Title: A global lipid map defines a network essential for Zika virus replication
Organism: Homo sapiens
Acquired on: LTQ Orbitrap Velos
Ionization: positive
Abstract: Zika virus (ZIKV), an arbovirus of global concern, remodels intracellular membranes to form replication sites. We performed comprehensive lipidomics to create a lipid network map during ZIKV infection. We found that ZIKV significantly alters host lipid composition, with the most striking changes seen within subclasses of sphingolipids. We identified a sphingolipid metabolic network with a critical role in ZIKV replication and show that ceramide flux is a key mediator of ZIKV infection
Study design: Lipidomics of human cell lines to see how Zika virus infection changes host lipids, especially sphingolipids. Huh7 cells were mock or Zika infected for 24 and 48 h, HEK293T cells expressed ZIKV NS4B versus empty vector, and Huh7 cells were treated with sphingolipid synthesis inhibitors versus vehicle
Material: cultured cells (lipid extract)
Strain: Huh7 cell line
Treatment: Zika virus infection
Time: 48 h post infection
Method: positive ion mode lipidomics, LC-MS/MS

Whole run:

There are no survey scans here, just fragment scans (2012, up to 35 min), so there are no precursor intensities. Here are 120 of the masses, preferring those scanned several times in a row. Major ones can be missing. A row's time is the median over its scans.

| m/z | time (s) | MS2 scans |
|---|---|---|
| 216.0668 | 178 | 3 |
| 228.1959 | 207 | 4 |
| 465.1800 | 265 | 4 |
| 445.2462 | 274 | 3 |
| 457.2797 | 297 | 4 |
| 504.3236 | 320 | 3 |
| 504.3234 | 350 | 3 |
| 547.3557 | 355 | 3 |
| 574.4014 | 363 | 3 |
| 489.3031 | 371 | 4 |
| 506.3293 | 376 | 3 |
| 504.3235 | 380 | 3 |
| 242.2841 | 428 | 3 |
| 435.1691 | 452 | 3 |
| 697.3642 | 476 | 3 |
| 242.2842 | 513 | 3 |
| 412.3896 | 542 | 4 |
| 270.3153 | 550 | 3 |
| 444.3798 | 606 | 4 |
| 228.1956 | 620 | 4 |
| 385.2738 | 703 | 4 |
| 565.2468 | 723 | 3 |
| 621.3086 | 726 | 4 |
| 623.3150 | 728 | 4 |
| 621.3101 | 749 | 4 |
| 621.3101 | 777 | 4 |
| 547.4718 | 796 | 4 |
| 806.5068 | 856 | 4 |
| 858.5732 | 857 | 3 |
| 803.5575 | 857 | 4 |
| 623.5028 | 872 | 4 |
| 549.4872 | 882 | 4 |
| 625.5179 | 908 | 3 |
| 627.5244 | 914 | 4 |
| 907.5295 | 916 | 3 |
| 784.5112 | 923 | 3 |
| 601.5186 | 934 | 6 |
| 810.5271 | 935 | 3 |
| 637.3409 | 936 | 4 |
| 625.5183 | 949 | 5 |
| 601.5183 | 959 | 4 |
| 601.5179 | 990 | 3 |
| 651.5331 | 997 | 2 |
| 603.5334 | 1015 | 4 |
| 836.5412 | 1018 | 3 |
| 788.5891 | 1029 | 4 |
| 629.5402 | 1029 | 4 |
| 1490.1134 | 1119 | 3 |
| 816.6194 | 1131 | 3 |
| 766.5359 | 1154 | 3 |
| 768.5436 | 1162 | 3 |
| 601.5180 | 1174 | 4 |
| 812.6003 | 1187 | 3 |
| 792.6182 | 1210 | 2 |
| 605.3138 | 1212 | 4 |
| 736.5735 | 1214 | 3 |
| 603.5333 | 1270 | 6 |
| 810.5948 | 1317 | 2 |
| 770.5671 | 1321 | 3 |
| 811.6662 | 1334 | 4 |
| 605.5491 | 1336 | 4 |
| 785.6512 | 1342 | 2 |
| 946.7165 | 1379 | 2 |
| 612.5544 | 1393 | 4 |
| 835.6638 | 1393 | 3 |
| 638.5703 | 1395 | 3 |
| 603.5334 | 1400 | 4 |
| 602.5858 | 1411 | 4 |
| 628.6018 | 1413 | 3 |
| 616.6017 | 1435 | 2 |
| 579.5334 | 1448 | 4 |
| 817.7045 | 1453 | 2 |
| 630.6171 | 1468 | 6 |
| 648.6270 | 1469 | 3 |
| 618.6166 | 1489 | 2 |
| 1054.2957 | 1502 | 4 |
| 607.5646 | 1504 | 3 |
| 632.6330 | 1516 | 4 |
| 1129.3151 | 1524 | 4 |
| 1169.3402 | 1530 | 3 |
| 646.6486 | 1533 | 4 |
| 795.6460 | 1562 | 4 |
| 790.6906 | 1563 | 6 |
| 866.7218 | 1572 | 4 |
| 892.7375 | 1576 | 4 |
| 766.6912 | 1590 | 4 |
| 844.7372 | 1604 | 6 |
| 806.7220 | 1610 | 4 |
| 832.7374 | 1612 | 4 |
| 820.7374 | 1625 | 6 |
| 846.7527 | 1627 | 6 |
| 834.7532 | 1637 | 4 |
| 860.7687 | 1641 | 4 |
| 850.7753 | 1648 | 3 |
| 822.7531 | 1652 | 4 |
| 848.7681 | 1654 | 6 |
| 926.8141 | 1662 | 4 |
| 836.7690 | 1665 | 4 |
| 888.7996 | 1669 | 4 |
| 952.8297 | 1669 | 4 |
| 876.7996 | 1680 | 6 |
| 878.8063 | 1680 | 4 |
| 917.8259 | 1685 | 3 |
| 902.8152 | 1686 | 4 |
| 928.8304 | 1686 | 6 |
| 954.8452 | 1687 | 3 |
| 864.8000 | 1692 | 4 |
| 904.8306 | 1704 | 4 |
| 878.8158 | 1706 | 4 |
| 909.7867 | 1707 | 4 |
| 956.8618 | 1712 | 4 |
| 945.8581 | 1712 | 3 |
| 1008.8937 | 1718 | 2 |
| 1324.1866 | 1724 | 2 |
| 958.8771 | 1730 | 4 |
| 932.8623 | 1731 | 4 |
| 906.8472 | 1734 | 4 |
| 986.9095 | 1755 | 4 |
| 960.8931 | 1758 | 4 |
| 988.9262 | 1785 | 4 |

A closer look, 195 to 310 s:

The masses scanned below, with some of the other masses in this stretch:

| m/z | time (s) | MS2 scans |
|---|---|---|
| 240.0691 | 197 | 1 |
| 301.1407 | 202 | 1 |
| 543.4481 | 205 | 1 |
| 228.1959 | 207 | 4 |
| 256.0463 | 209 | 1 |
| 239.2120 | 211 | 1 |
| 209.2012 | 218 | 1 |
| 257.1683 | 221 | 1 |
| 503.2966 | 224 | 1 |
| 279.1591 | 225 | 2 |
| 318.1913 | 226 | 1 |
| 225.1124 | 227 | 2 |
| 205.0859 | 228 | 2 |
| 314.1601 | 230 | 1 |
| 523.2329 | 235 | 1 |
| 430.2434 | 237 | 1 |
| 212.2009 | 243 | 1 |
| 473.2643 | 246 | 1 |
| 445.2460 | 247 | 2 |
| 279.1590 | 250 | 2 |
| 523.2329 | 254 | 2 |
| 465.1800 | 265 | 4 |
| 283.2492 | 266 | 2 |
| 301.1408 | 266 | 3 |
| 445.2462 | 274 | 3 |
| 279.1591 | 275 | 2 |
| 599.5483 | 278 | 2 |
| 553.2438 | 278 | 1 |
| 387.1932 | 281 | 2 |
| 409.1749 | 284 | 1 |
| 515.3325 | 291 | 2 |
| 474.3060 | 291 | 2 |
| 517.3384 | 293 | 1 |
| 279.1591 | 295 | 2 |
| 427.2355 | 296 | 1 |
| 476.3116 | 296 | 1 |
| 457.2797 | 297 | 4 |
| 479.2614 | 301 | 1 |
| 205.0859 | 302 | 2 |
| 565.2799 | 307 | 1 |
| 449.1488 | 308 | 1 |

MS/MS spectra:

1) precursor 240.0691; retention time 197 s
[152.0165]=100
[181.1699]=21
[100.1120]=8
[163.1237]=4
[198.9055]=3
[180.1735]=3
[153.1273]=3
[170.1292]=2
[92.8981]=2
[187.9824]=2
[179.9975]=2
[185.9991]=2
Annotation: Formula candidates: C11H14NO3S+ 0.17.

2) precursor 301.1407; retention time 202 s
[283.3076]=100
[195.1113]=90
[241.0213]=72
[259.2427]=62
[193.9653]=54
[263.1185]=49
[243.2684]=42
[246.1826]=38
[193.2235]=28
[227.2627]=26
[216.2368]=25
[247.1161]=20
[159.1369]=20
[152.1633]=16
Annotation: Ion formula C16H22NaO4+; adduct and structure open. Another ion of the same compound would help confirm this. Much of the strong signal is not assigned to this ion.

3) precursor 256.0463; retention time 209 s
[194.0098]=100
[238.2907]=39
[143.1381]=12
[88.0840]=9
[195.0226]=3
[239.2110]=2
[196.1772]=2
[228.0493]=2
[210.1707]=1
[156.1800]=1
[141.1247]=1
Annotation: Likely formula C11H13NO2S2 ([M+H]+, ion C11H14NO2S2+). A better scan would help confirm this.
Fragment ions: 194.0098 C9H8NS2+ (C2H6O2 lost)
Ranked candidates for C11H13NO2S2 [M+H]+: 2-[2-(1,3-benzothiazol-2-ylsulfanyl)ethoxy]ethanol, OCCOCCSc1nc2ccccc2s1 (0.39); none of these (0.61)

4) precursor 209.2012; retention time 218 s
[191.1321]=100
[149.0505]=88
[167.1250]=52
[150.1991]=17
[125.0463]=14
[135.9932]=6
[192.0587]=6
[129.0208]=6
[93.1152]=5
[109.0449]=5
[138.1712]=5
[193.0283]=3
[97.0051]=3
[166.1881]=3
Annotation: Likely siloxane background ion. A better scan would help confirm this.

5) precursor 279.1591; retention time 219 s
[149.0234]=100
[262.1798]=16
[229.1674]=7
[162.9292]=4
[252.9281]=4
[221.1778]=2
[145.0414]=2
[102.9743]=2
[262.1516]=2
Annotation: Likely formula C16H22O4 ([M+H]+, ion C16H23O4+). Class: Benzene and substituted derivatives. A better scan would help confirm this.
Fragment ions: 149.0234 C8H5O3+

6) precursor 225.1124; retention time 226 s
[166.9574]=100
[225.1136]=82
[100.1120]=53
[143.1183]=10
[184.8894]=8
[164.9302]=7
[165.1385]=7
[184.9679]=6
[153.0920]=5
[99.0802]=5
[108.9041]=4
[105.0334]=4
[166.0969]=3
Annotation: Fragments with one fitting formula: 143.1183 C7H15N2O+, 99.0802 C6H11O+.

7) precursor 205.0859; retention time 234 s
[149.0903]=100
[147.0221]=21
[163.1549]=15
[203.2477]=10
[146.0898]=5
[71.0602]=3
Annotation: Best ion formula, uncertain: C12H13O3+. A better scan would help confirm this. Much of the strong signal is not assigned to this ion.

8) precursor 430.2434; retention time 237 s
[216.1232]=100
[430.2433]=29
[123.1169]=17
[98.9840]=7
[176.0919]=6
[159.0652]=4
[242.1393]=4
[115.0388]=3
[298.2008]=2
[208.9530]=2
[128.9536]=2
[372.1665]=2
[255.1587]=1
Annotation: Tentatively COC(=O)CCC(=O)OCCN1C(C)(C)CC(OC(=O)CCC(=O)OC)CC1(C)C (C21H35NO8, [M+H]+). Class: Carboxylic acids and derivatives.
Fragment ions: 430.2433 precursor; 216.1232 C10H18NO4+; 176.0919 C7H14NO4+; 123.1169 C9H15+
Ranked candidates for C21H35NO8 [M+H]+: COC(=O)CCC(=O)OCCN1C(C)(C)CC(OC(=O)CCC(=O)OC)CC1(C)C (0.69); CC1(C)CC(OC(=O)CCCC(=O)O)CC(C)(C)N1CCOC(=O)CCCC(=O)O (in silico) (0.03); none of these (0.28)

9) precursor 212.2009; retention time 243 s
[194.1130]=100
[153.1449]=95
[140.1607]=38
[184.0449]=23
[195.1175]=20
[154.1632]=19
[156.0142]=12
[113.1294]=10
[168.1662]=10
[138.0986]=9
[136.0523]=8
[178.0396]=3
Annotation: Best ion formula, uncertain: C13H26NO+. A better scan would help confirm this. Much of the strong signal is not assigned to this ion.

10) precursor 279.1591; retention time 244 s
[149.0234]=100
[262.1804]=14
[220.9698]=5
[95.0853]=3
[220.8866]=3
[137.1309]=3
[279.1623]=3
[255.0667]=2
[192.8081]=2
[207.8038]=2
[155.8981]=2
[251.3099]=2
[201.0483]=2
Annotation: Ion formula C16H23O4+; adduct and structure open. Class: Benzene and substituted derivatives. A better scan would help confirm this.
Fragment ions: 279.1623 precursor; 149.0234 C8H5O3+
Ranked candidates for C16H22O4 [M+H]+: Dibutyl phthalate, CCCCOC(=O)c1ccccc1C(=O)OCCCC (0.18); Diisobutyl phthalate, CC(C)COC(=O)c1ccccc1C(=O)OCC(C)C (0.05); Octyl hydrogen phthalate, CCCCCCCCOC(=O)c1ccccc1C(=O)O (0.04); none of these (0.73)

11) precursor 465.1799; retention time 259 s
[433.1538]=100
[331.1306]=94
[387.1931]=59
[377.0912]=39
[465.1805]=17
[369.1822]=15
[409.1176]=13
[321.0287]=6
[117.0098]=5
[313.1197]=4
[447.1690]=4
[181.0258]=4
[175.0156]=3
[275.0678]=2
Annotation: Neutral losses: CH4O to 433.1538, C4H8 to 409.1176. Formula candidates: C20H35O8P2+ 0.54. Top candidate: [M+H]+ of C20H34O8P2. Under C20H35O8P2+: fragment formulas: 447.1690 C20H33O7P2+, 433.1538 C19H31O7P2+, 409.1176 C16H27O8P2+, 377.0912 C15H23O7P2+, 369.1822 C19H30O5P+, 321.0287 C11H15O7P2+, 313.1197 C15H22O5P+.

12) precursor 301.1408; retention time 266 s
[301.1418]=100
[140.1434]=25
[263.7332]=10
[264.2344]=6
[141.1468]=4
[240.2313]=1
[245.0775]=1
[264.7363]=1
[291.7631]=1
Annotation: Ion formula C16H22NaO4+; adduct and structure open. Another ion of the same compound would help confirm this.

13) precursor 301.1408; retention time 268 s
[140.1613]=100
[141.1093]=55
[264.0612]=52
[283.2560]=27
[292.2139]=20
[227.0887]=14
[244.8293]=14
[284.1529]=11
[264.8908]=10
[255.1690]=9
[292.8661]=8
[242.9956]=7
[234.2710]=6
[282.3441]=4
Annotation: Ion formula C16H22NaO4+; adduct and structure open. Another ion of the same compound would help confirm this. Much of the strong signal is not assigned to this ion.

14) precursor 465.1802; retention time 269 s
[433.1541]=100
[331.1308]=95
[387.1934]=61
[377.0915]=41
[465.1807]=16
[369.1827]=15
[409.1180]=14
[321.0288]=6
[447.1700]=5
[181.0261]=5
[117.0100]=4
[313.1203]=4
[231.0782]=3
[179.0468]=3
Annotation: Neutral losses: CH4O to 433.1541, C4H8 to 409.1180. Formula candidates: C20H35O8P2+ 0.38.

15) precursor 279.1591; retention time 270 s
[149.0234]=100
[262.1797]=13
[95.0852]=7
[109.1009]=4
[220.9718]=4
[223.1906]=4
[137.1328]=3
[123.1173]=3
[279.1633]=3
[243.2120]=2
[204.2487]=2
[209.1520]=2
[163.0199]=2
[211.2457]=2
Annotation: Likely formula C16H22O4 ([M+H]+, ion C16H23O4+). Class: Benzene and substituted derivatives. A better scan would help confirm this.
Fragment ions: 149.0234 C8H5O3+; 95.0852 C7H11+
Ranked candidates for C16H22O4 [M+H]+: Dibutyl phthalate, CCCCOC(=O)c1ccccc1C(=O)OCCCC (0.24); Diisobutyl phthalate, CC(C)COC(=O)c1ccccc1C(=O)OCC(C)C (0.04); Octyl hydrogen phthalate, CCCCCCCCOC(=O)c1ccccc1C(=O)O (0.03); none of these (0.69)

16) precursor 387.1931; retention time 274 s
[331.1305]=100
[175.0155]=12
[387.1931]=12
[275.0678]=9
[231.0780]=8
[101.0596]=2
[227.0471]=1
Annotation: Neutral losses: C4H8 to 331.1305. Formula candidates: C19H32O6P+ 0.20.

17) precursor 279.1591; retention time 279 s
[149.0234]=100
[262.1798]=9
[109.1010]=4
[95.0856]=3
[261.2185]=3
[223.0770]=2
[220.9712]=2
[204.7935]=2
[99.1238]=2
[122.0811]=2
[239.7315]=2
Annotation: Likely formula C16H22O4 ([M+H]+, ion C16H23O4+). Class: Benzene and substituted derivatives.
Fragment ions: 149.0234 C8H5O3+; 109.1010 C8H13+

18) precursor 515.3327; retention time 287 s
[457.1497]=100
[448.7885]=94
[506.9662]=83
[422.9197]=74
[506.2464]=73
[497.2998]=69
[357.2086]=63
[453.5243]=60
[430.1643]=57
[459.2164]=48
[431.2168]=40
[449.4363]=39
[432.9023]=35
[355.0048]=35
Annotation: Best ion formula, uncertain: C26H47N2O8+. Another ion of the same compound would help confirm this. Much of the strong signal is not assigned to this ion.

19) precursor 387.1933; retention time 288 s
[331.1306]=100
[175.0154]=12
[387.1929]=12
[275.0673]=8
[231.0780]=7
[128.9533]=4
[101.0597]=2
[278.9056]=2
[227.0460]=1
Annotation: Neutral losses: C4H8 to 331.1306. Formula candidates: C19H32O6P+ 0.20.

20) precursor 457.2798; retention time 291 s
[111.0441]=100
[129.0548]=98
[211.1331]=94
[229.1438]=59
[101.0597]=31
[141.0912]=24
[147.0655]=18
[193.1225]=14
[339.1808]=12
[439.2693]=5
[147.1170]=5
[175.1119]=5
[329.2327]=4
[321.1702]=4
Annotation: Best ion formula, uncertain: C24H41O8+.
Fragment ions: 439.2693 C24H39O7+ (H2O lost); 339.1808 C18H27O6+; 329.2327 C18H33O5+; 229.1438 C12H21O4+; 211.1331 C12H19O3+; 193.1225 C12H17O2+; 175.1119 C12H15O+; 147.1170 C11H15+; 147.0655 C6H11O4+; 141.0912 C8H13O2+; 129.0548 C6H9O3+; 111.0441 C6H7O2+; 101.0597 C5H9O2+

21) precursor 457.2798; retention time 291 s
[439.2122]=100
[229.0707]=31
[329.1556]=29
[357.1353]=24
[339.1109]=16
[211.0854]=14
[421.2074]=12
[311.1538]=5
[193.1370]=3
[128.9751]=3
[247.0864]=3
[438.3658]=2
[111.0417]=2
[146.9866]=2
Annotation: Best ion formula, uncertain: C24H41O8+. A better scan would help confirm this. Much of the strong signal is not assigned to this ion.

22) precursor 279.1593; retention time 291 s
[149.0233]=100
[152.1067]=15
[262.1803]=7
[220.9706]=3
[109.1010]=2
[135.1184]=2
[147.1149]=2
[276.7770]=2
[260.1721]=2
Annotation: Likely formula C16H22O4 ([M+H]+, ion C16H23O4+). Class: Benzene and substituted derivatives. A better scan would help confirm this.
Fragment ions: 149.0233 C8H5O3+
Ranked candidates for C16H22O4 [M+H]+: Diisobutyl phthalate, CC(C)COC(=O)c1ccccc1C(=O)OCC(C)C (0.27); Dibutyl phthalate, CCCCOC(=O)c1ccccc1C(=O)OCCCC (0.07); MEHP, CCCCC(CC)COC(=O)c1ccccc1C(=O)O (0.04); none of these (0.62)

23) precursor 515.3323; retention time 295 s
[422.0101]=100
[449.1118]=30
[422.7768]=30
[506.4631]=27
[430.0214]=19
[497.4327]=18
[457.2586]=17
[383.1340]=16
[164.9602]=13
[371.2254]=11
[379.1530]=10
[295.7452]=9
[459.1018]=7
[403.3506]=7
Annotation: Best ion formula, uncertain: C26H47N2O8+. Another ion of the same compound would help confirm this. Much of the strong signal is not assigned to this ion.

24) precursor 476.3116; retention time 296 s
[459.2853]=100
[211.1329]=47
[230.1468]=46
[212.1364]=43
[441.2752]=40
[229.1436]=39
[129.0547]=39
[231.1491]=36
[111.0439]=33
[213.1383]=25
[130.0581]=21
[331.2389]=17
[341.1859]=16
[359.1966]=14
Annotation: Ion formula C24H44NO8+; adduct and structure open. What was isolated is the M+2 isotope of that ion.

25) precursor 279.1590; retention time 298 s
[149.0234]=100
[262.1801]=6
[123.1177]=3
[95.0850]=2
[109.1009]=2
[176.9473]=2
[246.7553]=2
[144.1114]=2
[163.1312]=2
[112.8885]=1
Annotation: Likely formula C16H22O4 ([M+H]+, ion C16H23O4+). Class: Benzene and substituted derivatives.
Fragment ions: 149.0234 C8H5O3+

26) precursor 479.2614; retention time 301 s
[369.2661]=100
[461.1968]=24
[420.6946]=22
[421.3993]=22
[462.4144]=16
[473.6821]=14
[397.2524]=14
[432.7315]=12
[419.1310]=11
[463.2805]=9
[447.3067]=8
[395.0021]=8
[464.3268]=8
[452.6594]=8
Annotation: Best ion formula, uncertain: C24H40NaO8+. A better scan would help confirm this.

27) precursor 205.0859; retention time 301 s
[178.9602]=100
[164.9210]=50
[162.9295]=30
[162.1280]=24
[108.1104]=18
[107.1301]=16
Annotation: Likely inorganic or metal-containing ion.

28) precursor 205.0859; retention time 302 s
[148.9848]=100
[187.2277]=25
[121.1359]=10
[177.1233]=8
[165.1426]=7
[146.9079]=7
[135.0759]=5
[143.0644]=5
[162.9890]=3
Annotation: Likely inorganic or metal-containing ion. A better scan would help confirm this.

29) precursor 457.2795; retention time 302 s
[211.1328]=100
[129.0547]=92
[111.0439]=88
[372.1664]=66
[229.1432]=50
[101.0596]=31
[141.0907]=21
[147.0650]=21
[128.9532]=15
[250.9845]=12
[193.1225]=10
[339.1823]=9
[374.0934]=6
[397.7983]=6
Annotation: Best ion formula, uncertain: C24H41O8+.
Fragment ions: 229.1432 C12H21O4+; 211.1328 C12H19O3+; 193.1225 C12H17O2+; 147.0650 C6H11O4+; 141.0907 C8H13O2+; 129.0547 C6H9O3+; 111.0439 C6H7O2+; 101.0596 C5H9O2+

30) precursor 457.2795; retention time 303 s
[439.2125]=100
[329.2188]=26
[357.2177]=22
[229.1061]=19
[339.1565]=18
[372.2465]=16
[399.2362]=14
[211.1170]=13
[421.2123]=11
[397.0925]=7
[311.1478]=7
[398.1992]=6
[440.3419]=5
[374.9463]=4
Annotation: Best ion formula, uncertain: C24H41O8+. A better scan would help confirm this. Much of the strong signal is not assigned to this ion.

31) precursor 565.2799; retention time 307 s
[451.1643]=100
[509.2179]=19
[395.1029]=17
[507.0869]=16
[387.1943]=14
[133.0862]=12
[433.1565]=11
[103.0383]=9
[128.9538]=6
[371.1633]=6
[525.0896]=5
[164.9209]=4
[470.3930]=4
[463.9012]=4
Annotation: Neutral losses: C4H8 to 509.2179. Fragments with one fitting formula: 133.0862 C6H13O3+, 103.0383 C4H7O3+.

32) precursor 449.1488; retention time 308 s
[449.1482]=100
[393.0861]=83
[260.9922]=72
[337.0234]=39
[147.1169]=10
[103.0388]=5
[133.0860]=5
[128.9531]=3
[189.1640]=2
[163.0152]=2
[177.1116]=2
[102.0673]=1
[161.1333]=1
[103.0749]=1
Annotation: Neutral losses: C4H8 to 393.0861. Fragments with one fitting formula: 147.1169 C11H15+, 133.0860 C6H13O3+, 103.0388 C4H7O3+.

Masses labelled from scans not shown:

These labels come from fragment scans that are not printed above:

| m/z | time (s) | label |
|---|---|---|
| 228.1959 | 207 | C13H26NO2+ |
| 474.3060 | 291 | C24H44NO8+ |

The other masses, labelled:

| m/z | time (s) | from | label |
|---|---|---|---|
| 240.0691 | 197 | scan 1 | unknown |
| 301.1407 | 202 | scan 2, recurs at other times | probably C16H22NaO4+ (the spectrum may be mixed) (perhaps background, or a peak's tail) |
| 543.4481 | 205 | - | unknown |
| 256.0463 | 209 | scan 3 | probably C11H13NO2S2 [M+H]+ |
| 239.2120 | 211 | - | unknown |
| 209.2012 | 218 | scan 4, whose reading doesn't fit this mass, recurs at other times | unknown (perhaps background, or a peak's tail) |
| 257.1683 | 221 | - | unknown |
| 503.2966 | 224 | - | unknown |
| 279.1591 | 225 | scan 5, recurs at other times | probably C16H22O4 [M+H]+ (perhaps background, or a peak's tail) |
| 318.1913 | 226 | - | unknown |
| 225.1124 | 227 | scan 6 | unknown |
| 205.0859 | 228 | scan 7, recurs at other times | tentatively C12H13O3+ (the spectrum may be mixed) (perhaps background, or a peak's tail) |
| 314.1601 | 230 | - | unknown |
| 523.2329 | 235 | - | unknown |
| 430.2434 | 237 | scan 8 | tentatively COC(=O)CCC(=O)OCCN1C(C)(C)CC(OC(=O)CCC(=O)OC)CC1(C)C, C21H35NO8 [M+H]+, usually a lab contaminant |
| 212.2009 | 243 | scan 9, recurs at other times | tentatively C13H26NO+ (the spectrum may be mixed) (perhaps background, or a peak's tail) |
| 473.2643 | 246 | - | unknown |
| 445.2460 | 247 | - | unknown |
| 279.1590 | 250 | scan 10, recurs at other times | probably C16H23O4+ (perhaps background, or a peak's tail) |
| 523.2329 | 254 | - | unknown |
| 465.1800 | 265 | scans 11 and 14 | unknown |
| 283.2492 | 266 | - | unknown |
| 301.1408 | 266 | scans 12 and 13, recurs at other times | probably C16H22NaO4+ (perhaps background, or a peak's tail) |
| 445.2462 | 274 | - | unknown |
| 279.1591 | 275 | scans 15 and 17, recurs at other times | probably C16H22O4 [M+H]+ (perhaps background, or a peak's tail) |
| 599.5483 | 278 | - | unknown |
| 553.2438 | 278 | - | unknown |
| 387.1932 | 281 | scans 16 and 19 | unknown |
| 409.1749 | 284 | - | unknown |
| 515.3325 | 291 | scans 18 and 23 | tentatively C26H47N2O8+ (the spectrum may be mixed) |
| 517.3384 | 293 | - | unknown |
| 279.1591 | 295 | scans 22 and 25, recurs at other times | probably C16H22O4 [M+H]+ (perhaps background, or a peak's tail) |
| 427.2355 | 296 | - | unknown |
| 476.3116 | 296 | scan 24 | perhaps an isotope peak of C24H44NO8+ |
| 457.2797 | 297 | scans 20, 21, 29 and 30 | tentatively C24H41O8+ |
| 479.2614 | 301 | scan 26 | tentatively C24H40NaO8+ |
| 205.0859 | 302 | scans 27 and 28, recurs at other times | probably an inorganic or metal-containing ion (perhaps background, or a peak's tail) |
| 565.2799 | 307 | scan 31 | unknown |
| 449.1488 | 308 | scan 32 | unknown |